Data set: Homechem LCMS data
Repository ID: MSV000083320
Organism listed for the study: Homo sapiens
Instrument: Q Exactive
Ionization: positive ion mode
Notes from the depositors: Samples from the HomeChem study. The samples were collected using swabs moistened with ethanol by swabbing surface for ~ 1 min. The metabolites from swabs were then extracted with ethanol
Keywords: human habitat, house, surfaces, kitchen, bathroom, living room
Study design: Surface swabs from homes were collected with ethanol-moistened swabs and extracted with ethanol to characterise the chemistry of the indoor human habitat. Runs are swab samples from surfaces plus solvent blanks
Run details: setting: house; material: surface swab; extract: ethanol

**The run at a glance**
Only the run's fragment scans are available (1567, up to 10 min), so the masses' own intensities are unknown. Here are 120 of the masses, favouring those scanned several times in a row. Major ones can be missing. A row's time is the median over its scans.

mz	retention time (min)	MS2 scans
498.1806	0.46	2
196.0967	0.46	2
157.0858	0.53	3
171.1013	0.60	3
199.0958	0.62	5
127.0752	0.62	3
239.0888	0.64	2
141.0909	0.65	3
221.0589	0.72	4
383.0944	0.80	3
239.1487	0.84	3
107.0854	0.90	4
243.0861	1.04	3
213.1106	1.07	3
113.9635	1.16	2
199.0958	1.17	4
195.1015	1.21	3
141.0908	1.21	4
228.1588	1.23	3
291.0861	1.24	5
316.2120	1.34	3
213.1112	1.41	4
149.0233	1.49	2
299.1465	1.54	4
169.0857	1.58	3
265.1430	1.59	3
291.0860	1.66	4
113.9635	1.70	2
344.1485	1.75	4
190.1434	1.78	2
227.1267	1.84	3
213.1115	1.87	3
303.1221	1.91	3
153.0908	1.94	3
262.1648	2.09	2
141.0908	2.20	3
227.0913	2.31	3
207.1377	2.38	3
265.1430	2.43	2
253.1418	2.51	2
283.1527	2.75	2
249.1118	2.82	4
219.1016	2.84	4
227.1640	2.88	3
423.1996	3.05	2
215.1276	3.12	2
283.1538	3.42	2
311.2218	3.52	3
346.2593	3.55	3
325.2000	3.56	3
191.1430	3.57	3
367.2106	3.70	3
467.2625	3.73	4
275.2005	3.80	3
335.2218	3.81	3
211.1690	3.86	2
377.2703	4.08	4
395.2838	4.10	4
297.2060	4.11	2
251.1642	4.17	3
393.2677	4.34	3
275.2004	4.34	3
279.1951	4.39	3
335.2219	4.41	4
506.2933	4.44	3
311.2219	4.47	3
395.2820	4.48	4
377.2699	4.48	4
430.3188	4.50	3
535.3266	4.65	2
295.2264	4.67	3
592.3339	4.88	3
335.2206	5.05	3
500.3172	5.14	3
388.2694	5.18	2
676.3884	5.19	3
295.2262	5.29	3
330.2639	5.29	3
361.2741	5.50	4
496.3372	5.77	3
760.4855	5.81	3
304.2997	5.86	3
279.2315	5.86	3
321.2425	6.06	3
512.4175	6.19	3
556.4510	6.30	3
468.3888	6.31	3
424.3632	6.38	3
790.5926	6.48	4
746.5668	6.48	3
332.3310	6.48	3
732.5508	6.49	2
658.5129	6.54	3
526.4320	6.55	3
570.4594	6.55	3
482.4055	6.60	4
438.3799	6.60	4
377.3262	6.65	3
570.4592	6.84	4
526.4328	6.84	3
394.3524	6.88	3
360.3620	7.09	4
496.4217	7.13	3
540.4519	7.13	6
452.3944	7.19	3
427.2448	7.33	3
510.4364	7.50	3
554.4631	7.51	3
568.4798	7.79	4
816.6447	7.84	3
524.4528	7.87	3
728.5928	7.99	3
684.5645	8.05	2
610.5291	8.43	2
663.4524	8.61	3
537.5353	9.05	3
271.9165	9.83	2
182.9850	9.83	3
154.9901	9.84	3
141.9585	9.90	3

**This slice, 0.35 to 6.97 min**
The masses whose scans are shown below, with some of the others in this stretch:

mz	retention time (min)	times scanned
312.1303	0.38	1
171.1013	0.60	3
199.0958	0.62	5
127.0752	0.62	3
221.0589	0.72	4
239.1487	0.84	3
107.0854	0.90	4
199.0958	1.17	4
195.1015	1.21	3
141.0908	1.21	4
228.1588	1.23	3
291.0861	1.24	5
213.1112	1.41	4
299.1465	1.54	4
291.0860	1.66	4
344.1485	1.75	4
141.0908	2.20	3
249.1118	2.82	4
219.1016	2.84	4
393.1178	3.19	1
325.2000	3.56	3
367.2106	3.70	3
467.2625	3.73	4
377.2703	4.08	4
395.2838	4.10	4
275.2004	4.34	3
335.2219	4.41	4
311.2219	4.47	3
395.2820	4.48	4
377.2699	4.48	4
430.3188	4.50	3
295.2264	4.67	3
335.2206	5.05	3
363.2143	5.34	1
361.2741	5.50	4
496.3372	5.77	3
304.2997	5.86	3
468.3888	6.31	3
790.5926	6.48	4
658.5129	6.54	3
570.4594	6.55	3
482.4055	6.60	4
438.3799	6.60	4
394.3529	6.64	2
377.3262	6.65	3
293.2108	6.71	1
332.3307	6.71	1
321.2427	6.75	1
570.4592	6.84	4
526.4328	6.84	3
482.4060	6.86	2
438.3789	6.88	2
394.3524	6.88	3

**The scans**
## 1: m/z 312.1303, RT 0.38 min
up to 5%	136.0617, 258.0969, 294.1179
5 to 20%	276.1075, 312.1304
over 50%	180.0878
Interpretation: Best ion formula, uncertain: C12H18N5O5+. Confidence 0.68.
Annotated peaks: m/z 136.0617 C5H6N5+; m/z 180.0878 C7H10N5O+; m/z 312.1304 precursor

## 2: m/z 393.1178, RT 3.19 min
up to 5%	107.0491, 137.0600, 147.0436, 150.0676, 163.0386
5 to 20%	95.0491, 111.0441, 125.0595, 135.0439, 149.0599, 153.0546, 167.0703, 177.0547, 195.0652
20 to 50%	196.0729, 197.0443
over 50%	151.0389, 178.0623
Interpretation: Ion C19H21O9+, likely [M+H]+ of C19H20O9; structure open. Confidence 0.77.
Possible structures for C19H20O9 [M+H]+ (probability): 18% COc1cc(C(=O)C(CO)Oc2c(OC)cc(C(=O)O)cc2OC)ccc1O (in silico); 82% other
Annotated peaks: m/z 95.0491 C6H7O+; m/z 107.0491 C7H7O+; m/z 111.0441 C6H7O2+; m/z 125.0595 C7H9O2+; m/z 135.0439 C8H7O2+; m/z 137.0600 C8H9O2+; m/z 147.0436 C9H7O2+; m/z 149.0599 C9H9O2+; m/z 151.0389 C8H7O3+; m/z 153.0546 C8H9O3+; m/z 163.0386 C9H7O3+; m/z 167.0703 C9H11O3+; m/z 177.0547 C10H9O3+; m/z 178.0623 C10H10O3+•; m/z 195.0652 C10H11O4+; m/z 196.0729 C10H12O4+•; m/z 197.0443 C9H9O5+

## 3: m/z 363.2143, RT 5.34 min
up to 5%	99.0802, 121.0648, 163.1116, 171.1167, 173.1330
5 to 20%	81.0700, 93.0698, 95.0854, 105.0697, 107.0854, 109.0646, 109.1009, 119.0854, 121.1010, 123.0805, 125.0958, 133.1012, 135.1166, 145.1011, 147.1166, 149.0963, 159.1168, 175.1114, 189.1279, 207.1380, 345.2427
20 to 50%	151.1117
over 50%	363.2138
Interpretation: The ion is C19H32NaO5+. Another ion of the same compound would help confirm this. Confidence 0.90.
Annotated peaks: m/z 81.0700 C6H9+; m/z 93.0698 C7H9+; m/z 95.0854 C7H11+; m/z 99.0802 C6H11O+; m/z 105.0697 C8H9+; m/z 107.0854 C8H11+; m/z 109.0646 C7H9O+; m/z 109.1009 C8H13+; m/z 119.0854 C9H11+; m/z 121.0648 C8H9O+; m/z 121.1010 C9H13+; m/z 123.0805 C8H11O+; m/z 125.0958 C8H13O+; m/z 133.1012 C10H13+; m/z 135.1166 C10H15+; m/z 145.1011 C11H13+; m/z 147.1166 C11H15+; m/z 149.0963 C10H13O+; m/z 151.1117 C10H15O+; m/z 159.1168 C12H15+; m/z 163.1116 C11H15O+; m/z 171.1167 C13H15+; m/z 173.1330 C13H17+; m/z 175.1114 C12H15O+; m/z 189.1279 C13H17O+; m/z 207.1380 C13H19O2+; m/z 363.2138 precursor

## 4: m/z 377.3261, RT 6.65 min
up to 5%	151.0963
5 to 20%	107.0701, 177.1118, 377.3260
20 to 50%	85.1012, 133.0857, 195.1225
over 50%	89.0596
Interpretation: The ion is C21H45O5+. Confidence 1.00.
Annotated peaks: m/z 85.1012 C6H13+; m/z 107.0701 C4H11O3+; m/z 151.0963 C6H15O4+; m/z 195.1225 C8H19O5+; m/z 377.3260 precursor

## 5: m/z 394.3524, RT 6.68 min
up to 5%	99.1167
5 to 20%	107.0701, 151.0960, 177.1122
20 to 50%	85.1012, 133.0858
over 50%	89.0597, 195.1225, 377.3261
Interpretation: Ion C21H48NO5+, likely [M+NH4]+ of C21H44O5; structure open. Confidence 0.94. Likely class: Organooxygen compounds.
Possible structures for C21H44O5 [M+NH4]+ (probability): 13% 2-[2-[2-(2-tridecoxyethoxy)ethoxy]ethoxy]ethanol, CCCCCCCCCCCCCOCCOCCOCCOCCO; 6% 2-[2-[2-(2-tridecan-7-yloxyethoxy)ethoxy]ethoxy]ethanol, CCCCCCC(CCCCCC)OCCOCCOCCOCCO; 4% CCCCCCCCCCCC(C)OCCOCCOCCOCCO (in silico); 77% other
Annotated peaks: m/z 85.1012 C6H13+; m/z 99.1167 C7H15+; m/z 107.0701 C4H11O3+; m/z 151.0960 C6H15O4+; m/z 195.1225 C8H19O5+; m/z 377.3261 C21H45O5+

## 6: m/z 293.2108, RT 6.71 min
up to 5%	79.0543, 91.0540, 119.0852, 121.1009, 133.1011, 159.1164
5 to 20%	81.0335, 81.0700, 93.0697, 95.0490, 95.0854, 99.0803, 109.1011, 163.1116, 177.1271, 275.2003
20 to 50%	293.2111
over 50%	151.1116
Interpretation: The ion is C18H29O3+. Confidence 1.00.
Annotated peaks: m/z 79.0543 C6H7+; m/z 81.0335 C5H5O+; m/z 81.0700 C6H9+; m/z 91.0540 C7H7+; m/z 93.0697 C7H9+; m/z 95.0490 C6H7O+; m/z 95.0854 C7H11+; m/z 99.0803 C6H11O+; m/z 109.1011 C8H13+; m/z 119.0852 C9H11+; m/z 121.1009 C9H13+; m/z 133.1011 C10H13+; m/z 151.1116 C10H15O+; m/z 159.1164 C12H15+; m/z 163.1116 C11H15O+; m/z 177.1271 C12H17O+; m/z 275.2003 C18H27O2+; m/z 293.2111 precursor

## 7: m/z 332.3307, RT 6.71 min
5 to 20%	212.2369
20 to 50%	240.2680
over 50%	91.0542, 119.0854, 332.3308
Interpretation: Best ion formula, uncertain: C23H42N+. Confidence 0.79.
Annotated peaks: m/z 91.0542 C7H7+; m/z 119.0854 C9H11+; m/z 212.2369 C14H30N+; m/z 240.2680 C16H34N+; m/z 332.3308 precursor

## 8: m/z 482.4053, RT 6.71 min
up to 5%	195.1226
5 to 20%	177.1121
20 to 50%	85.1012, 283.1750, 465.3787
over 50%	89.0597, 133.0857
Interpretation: Ion C25H56NO7+, likely [M+NH4]+ of C25H52O7; structure open. Confidence 0.98.
Annotated peaks: m/z 85.1012 C6H13+; m/z 195.1226 C8H19O5+; m/z 283.1750 C12H27O7+; m/z 465.3787 C25H53O7+

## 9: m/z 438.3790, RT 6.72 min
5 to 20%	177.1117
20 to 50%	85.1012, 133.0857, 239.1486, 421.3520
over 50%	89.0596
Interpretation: Ion C23H52NO6+, likely [M+NH4]+ of C23H48O6; structure open. Confidence 0.99. Likely class: Organooxygen compounds.
Annotated peaks: m/z 85.1012 C6H13+; m/z 239.1486 C10H23O6+; m/z 421.3520 C23H49O6+

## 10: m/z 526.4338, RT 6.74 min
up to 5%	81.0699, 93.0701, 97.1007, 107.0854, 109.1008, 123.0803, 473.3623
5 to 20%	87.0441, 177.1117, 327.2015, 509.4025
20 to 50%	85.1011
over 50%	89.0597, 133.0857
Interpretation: Ion C27H60NO8+, likely [M+NH4]+ of C27H56O8; structure open. Confidence 0.93. Likely class: Organooxygen compounds.
Possible structures for C27H56O8 [M+NH4]+ (probability): 19% CCCCCCCCCCCCCOCCOCCOCCOCCOCCOCCOCCO; 10% CCCCCCCCCCCC(C)OCCOCCOCCOCCOCCOCCOCCO (in silico); 71% other
Annotated peaks: m/z 81.0699 C6H9+; m/z 85.1011 C6H13+; m/z 87.0441 C4H7O2+; m/z 93.0701 C7H9+; m/z 97.1007 C7H13+; m/z 107.0854 C8H11+; m/z 109.1008 C8H13+; m/z 123.0803 C8H11O+; m/z 327.2015 C14H31O8+

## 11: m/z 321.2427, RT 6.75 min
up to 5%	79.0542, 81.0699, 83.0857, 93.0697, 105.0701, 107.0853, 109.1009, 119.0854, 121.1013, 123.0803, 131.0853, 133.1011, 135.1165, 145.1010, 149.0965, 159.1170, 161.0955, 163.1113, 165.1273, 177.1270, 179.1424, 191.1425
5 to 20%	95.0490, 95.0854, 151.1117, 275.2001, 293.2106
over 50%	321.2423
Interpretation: Ion C20H33O3+, likely [M+H]+ of C20H32O3; structure open. Confidence 0.80.
Annotated peaks: m/z 79.0542 C6H7+; m/z 81.0699 C6H9+; m/z 83.0857 C6H11+; m/z 93.0697 C7H9+; m/z 95.0490 C6H7O+; m/z 95.0854 C7H11+; m/z 105.0701 C8H9+; m/z 107.0853 C8H11+; m/z 109.1009 C8H13+; m/z 119.0854 C9H11+; m/z 121.1013 C9H13+; m/z 123.0803 C8H11O+; m/z 131.0853 C10H11+; m/z 133.1011 C10H13+; m/z 135.1165 C10H15+; m/z 145.1010 C11H13+; m/z 149.0965 C10H13O+; m/z 151.1117 C10H15O+; m/z 159.1170 C12H15+; m/z 161.0955 C11H13O+; m/z 163.1113 C11H15O+; m/z 165.1273 C11H17O+; m/z 177.1270 C12H17O+; m/z 179.1424 C12H19O+; m/z 191.1425 C13H19O+; m/z 275.2001 C18H27O2+; m/z 293.2106 C18H29O3+; m/z 321.2423 precursor

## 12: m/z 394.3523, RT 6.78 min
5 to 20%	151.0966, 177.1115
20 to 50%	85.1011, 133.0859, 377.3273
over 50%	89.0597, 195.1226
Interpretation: Ion C21H48NO5+, likely [M+NH4]+ of C21H44O5; structure open. Confidence 0.95. Likely class: Organooxygen compounds.
Possible structures for C21H44O5 [M+NH4]+ (probability): 13% 2-[2-[2-(2-tridecoxyethoxy)ethoxy]ethoxy]ethanol, CCCCCCCCCCCCCOCCOCCOCCOCCO; 6% 2-[2-[2-(2-tridecan-7-yloxyethoxy)ethoxy]ethoxy]ethanol, CCCCCCC(CCCCCC)OCCOCCOCCOCCO; 4% CCCCCCCCCCCC(C)OCCOCCOCCOCCO (in silico); 77% other
Annotated peaks: m/z 85.1011 C6H13+; m/z 151.0966 C6H15O4+; m/z 195.1226 C8H19O5+

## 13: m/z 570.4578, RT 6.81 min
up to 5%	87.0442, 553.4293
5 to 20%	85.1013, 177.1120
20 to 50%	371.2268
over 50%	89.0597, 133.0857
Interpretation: Ion C29H64NO9+, likely [M+NH4]+ of C29H60O9; structure open. Confidence 0.95.
Possible structures for C29H60O9 [M+NH4]+ (probability): 26% CCCCCCCCCCCC(C)OCCOCCOCCOCCOCCOCCOCCOCCO; 14% CCCCCCCCCCCCCOCCOCCOCCOCCOCCOCCOCCOCCO; 4% CCCCCCCCCCC(CC)OCCOCCOCCOCCOCCOCCOCCOCCO (in silico); 3% CCCCCCC(CCCCCC)OCCOCCOCCOCCOCCOCCOCCOCCO (in silico); 53% other
Annotated peaks: m/z 85.1013 C6H13+; m/z 87.0442 C4H7O2+; m/z 89.0597 C4H9O2+; m/z 133.0857 C6H13O3+; m/z 177.1120 C8H17O4+; m/z 371.2268 C16H35O9+; m/z 553.4293 C29H61O9+

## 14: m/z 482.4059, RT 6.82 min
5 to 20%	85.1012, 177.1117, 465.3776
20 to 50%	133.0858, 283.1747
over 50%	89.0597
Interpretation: Ion C25H56NO7+, likely [M+NH4]+ of C25H52O7; structure open. Confidence 0.98. Likely class: Organooxygen compounds.
Annotated peaks: m/z 85.1012 C6H13+; m/z 283.1747 C12H27O7+; m/z 465.3776 C25H53O7+

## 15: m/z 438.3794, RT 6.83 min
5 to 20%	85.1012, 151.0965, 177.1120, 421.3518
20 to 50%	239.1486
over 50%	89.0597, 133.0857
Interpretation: Ion C23H52NO6+, likely [M+NH4]+ of C23H48O6; structure open. Confidence 0.98.
Annotated peaks: m/z 85.1012 C6H13+; m/z 151.0965 C6H15O4+; m/z 239.1486 C10H23O6+; m/z 421.3518 C23H49O6+

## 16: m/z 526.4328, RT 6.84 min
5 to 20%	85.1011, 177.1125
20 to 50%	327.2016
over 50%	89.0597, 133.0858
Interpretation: Ion C27H60NO8+, likely [M+NH4]+ of C27H56O8; structure open. Confidence 0.97.
Possible structures for C27H56O8 [M+NH4]+ (probability): 19% CCCCCCCCCCCCCOCCOCCOCCOCCOCCOCCOCCO; 10% CCCCCCCCCCCC(C)OCCOCCOCCOCCOCCOCCOCCO (in silico); 71% other
Annotated peaks: m/z 85.1011 C6H13+; m/z 327.2016 C14H31O8+

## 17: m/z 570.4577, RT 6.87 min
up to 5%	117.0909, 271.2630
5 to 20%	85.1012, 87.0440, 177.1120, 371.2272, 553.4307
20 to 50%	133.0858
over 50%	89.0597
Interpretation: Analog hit: Polidocanol | CCCCCCCCCCCCOCCOCCOCCOCCOCCOCCOCCOCCOCCO | [M+NH4]+ | delta -30.0106 | -CH2O. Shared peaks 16, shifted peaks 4. That gives C29H60O9 ([M+NH4]+). The scaffold is a hypothesis.
Annotated peaks: m/z 85.1012 C6H13+; m/z 87.0440 C4H7O2+; m/z 89.0597 C4H9O2+; m/z 117.0909 C6H13O2+; m/z 133.0858 C6H13O3+; m/z 177.1120 C8H17O4+; m/z 271.2630 C17H35O2+; m/z 371.2272 C16H35O9+; m/z 553.4307 C29H61O9+

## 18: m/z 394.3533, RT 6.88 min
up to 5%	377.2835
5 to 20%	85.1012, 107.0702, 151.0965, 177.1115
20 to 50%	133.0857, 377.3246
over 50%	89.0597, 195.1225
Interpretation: Ion C21H48NO5+, likely [M+NH4]+ of C21H44O5; structure open. Confidence 0.96.
Possible structures for C21H44O5 [M+NH4]+ (probability): 13% 2-[2-[2-(2-tridecoxyethoxy)ethoxy]ethoxy]ethanol, CCCCCCCCCCCCCOCCOCCOCCOCCO; 6% 2-[2-[2-(2-tridecan-7-yloxyethoxy)ethoxy]ethoxy]ethanol, CCCCCCC(CCCCCC)OCCOCCOCCOCCO; 4% CCCCCCCCCCCC(C)OCCOCCOCCOCCO (in silico); 77% other
Annotated peaks: m/z 85.1012 C6H13+; m/z 107.0702 C4H11O3+; m/z 151.0965 C6H15O4+; m/z 195.1225 C8H19O5+; m/z 377.3246 C21H45O5+

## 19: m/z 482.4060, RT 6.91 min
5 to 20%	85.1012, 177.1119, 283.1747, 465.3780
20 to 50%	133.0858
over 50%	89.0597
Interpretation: Ion C25H56NO7+, likely [M+NH4]+ of C25H52O7; structure open. Confidence 0.99. Likely class: Organooxygen compounds.
Annotated peaks: m/z 85.1012 C6H13+; m/z 283.1747 C12H27O7+; m/z 465.3780 C25H53O7+

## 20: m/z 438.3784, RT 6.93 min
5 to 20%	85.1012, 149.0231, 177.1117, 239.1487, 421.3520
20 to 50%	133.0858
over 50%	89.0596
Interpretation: Ion C23H52NO6+, likely [M+NH4]+ of C23H48O6; structure open. Confidence 0.98.
Annotated peaks: m/z 85.1012 C6H13+; m/z 239.1487 C10H23O6+; m/z 421.3520 C23H49O6+

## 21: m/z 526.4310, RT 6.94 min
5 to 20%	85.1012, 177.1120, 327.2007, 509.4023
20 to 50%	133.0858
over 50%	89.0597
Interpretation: Ion C27H60NO8+, likely [M+NH4]+ of C27H56O8; structure open. Confidence 0.96. Likely class: Organooxygen compounds.
Possible structures for C27H56O8 [M+NH4]+ (probability): 19% CCCCCCCCCCCCCOCCOCCOCCOCCOCCOCCOCCO; 10% CCCCCCCCCCCC(C)OCCOCCOCCOCCOCCOCCOCCO (in silico); 71% other
Annotated peaks: m/z 85.1012 C6H13+; m/z 327.2007 C14H31O8+

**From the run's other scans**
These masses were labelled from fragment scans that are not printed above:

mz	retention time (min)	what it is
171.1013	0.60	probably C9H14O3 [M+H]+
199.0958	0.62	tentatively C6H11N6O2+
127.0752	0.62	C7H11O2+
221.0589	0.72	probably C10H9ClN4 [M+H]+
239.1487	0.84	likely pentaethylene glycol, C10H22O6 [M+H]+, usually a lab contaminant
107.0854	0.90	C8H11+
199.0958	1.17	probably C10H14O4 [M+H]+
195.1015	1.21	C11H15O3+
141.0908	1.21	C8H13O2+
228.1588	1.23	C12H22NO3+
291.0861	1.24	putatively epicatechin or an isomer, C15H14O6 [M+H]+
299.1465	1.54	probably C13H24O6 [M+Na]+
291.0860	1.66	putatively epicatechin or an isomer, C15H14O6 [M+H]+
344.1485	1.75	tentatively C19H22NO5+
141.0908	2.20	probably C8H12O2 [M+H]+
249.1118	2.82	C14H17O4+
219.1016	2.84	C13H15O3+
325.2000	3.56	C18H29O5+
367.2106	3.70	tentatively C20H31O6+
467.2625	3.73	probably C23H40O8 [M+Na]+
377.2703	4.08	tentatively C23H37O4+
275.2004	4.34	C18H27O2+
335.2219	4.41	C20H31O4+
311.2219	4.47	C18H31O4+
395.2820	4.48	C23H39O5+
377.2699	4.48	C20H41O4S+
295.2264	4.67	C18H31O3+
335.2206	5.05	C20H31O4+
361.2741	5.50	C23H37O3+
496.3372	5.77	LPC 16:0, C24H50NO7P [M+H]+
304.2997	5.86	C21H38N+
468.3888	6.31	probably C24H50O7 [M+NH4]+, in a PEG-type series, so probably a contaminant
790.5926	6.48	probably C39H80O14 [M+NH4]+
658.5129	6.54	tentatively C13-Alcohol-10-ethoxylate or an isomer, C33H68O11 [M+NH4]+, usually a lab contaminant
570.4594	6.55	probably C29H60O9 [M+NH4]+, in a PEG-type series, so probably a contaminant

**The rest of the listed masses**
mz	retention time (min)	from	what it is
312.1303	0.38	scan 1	tentatively C12H18N5O5+
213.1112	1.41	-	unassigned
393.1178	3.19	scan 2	probably C19H20O9 [M+H]+
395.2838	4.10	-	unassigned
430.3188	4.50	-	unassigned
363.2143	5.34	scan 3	probably C19H32NaO5+
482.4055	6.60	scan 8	probably C25H52O7 [M+NH4]+, in a PEG-type series, so probably a contaminant
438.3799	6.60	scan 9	probably C23H48O6 [M+NH4]+, in a PEG-type series, so probably a contaminant
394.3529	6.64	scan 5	probably C21H44O5 [M+NH4]+, in a PEG-type series, so probably a contaminant
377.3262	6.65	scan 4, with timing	probably [M+H]+ of the molecule that gives 394.3529 (C21H44O5), in a PEG-type series, so probably a contaminant
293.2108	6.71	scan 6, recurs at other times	C18H29O3+ (perhaps background, or a peak's tail)
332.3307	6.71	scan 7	tentatively C23H42N+
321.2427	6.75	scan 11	probably C20H32O3 [M+H]+
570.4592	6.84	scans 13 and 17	probably C29H60O9 [M+NH4]+, in a PEG-type series, so probably a contaminant
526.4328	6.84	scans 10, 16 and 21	probably C27H56O8 [M+NH4]+, in a PEG-type series, so probably a contaminant
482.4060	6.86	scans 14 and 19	probably C25H52O7 [M+NH4]+, in a PEG-type series, so probably a contaminant
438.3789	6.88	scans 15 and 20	probably C23H48O6 [M+NH4]+, in a PEG-type series, so probably a contaminant
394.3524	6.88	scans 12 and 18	probably C21H44O5 [M+NH4]+, in a PEG-type series, so probably a contaminant

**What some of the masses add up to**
- At 6.64 min, 2 masses probably come from one molecule, C21H44O5, in a PEG-type series, so probably a contaminant: 394.3529 [M+NH4]+ and 377.3262 [M+H]+.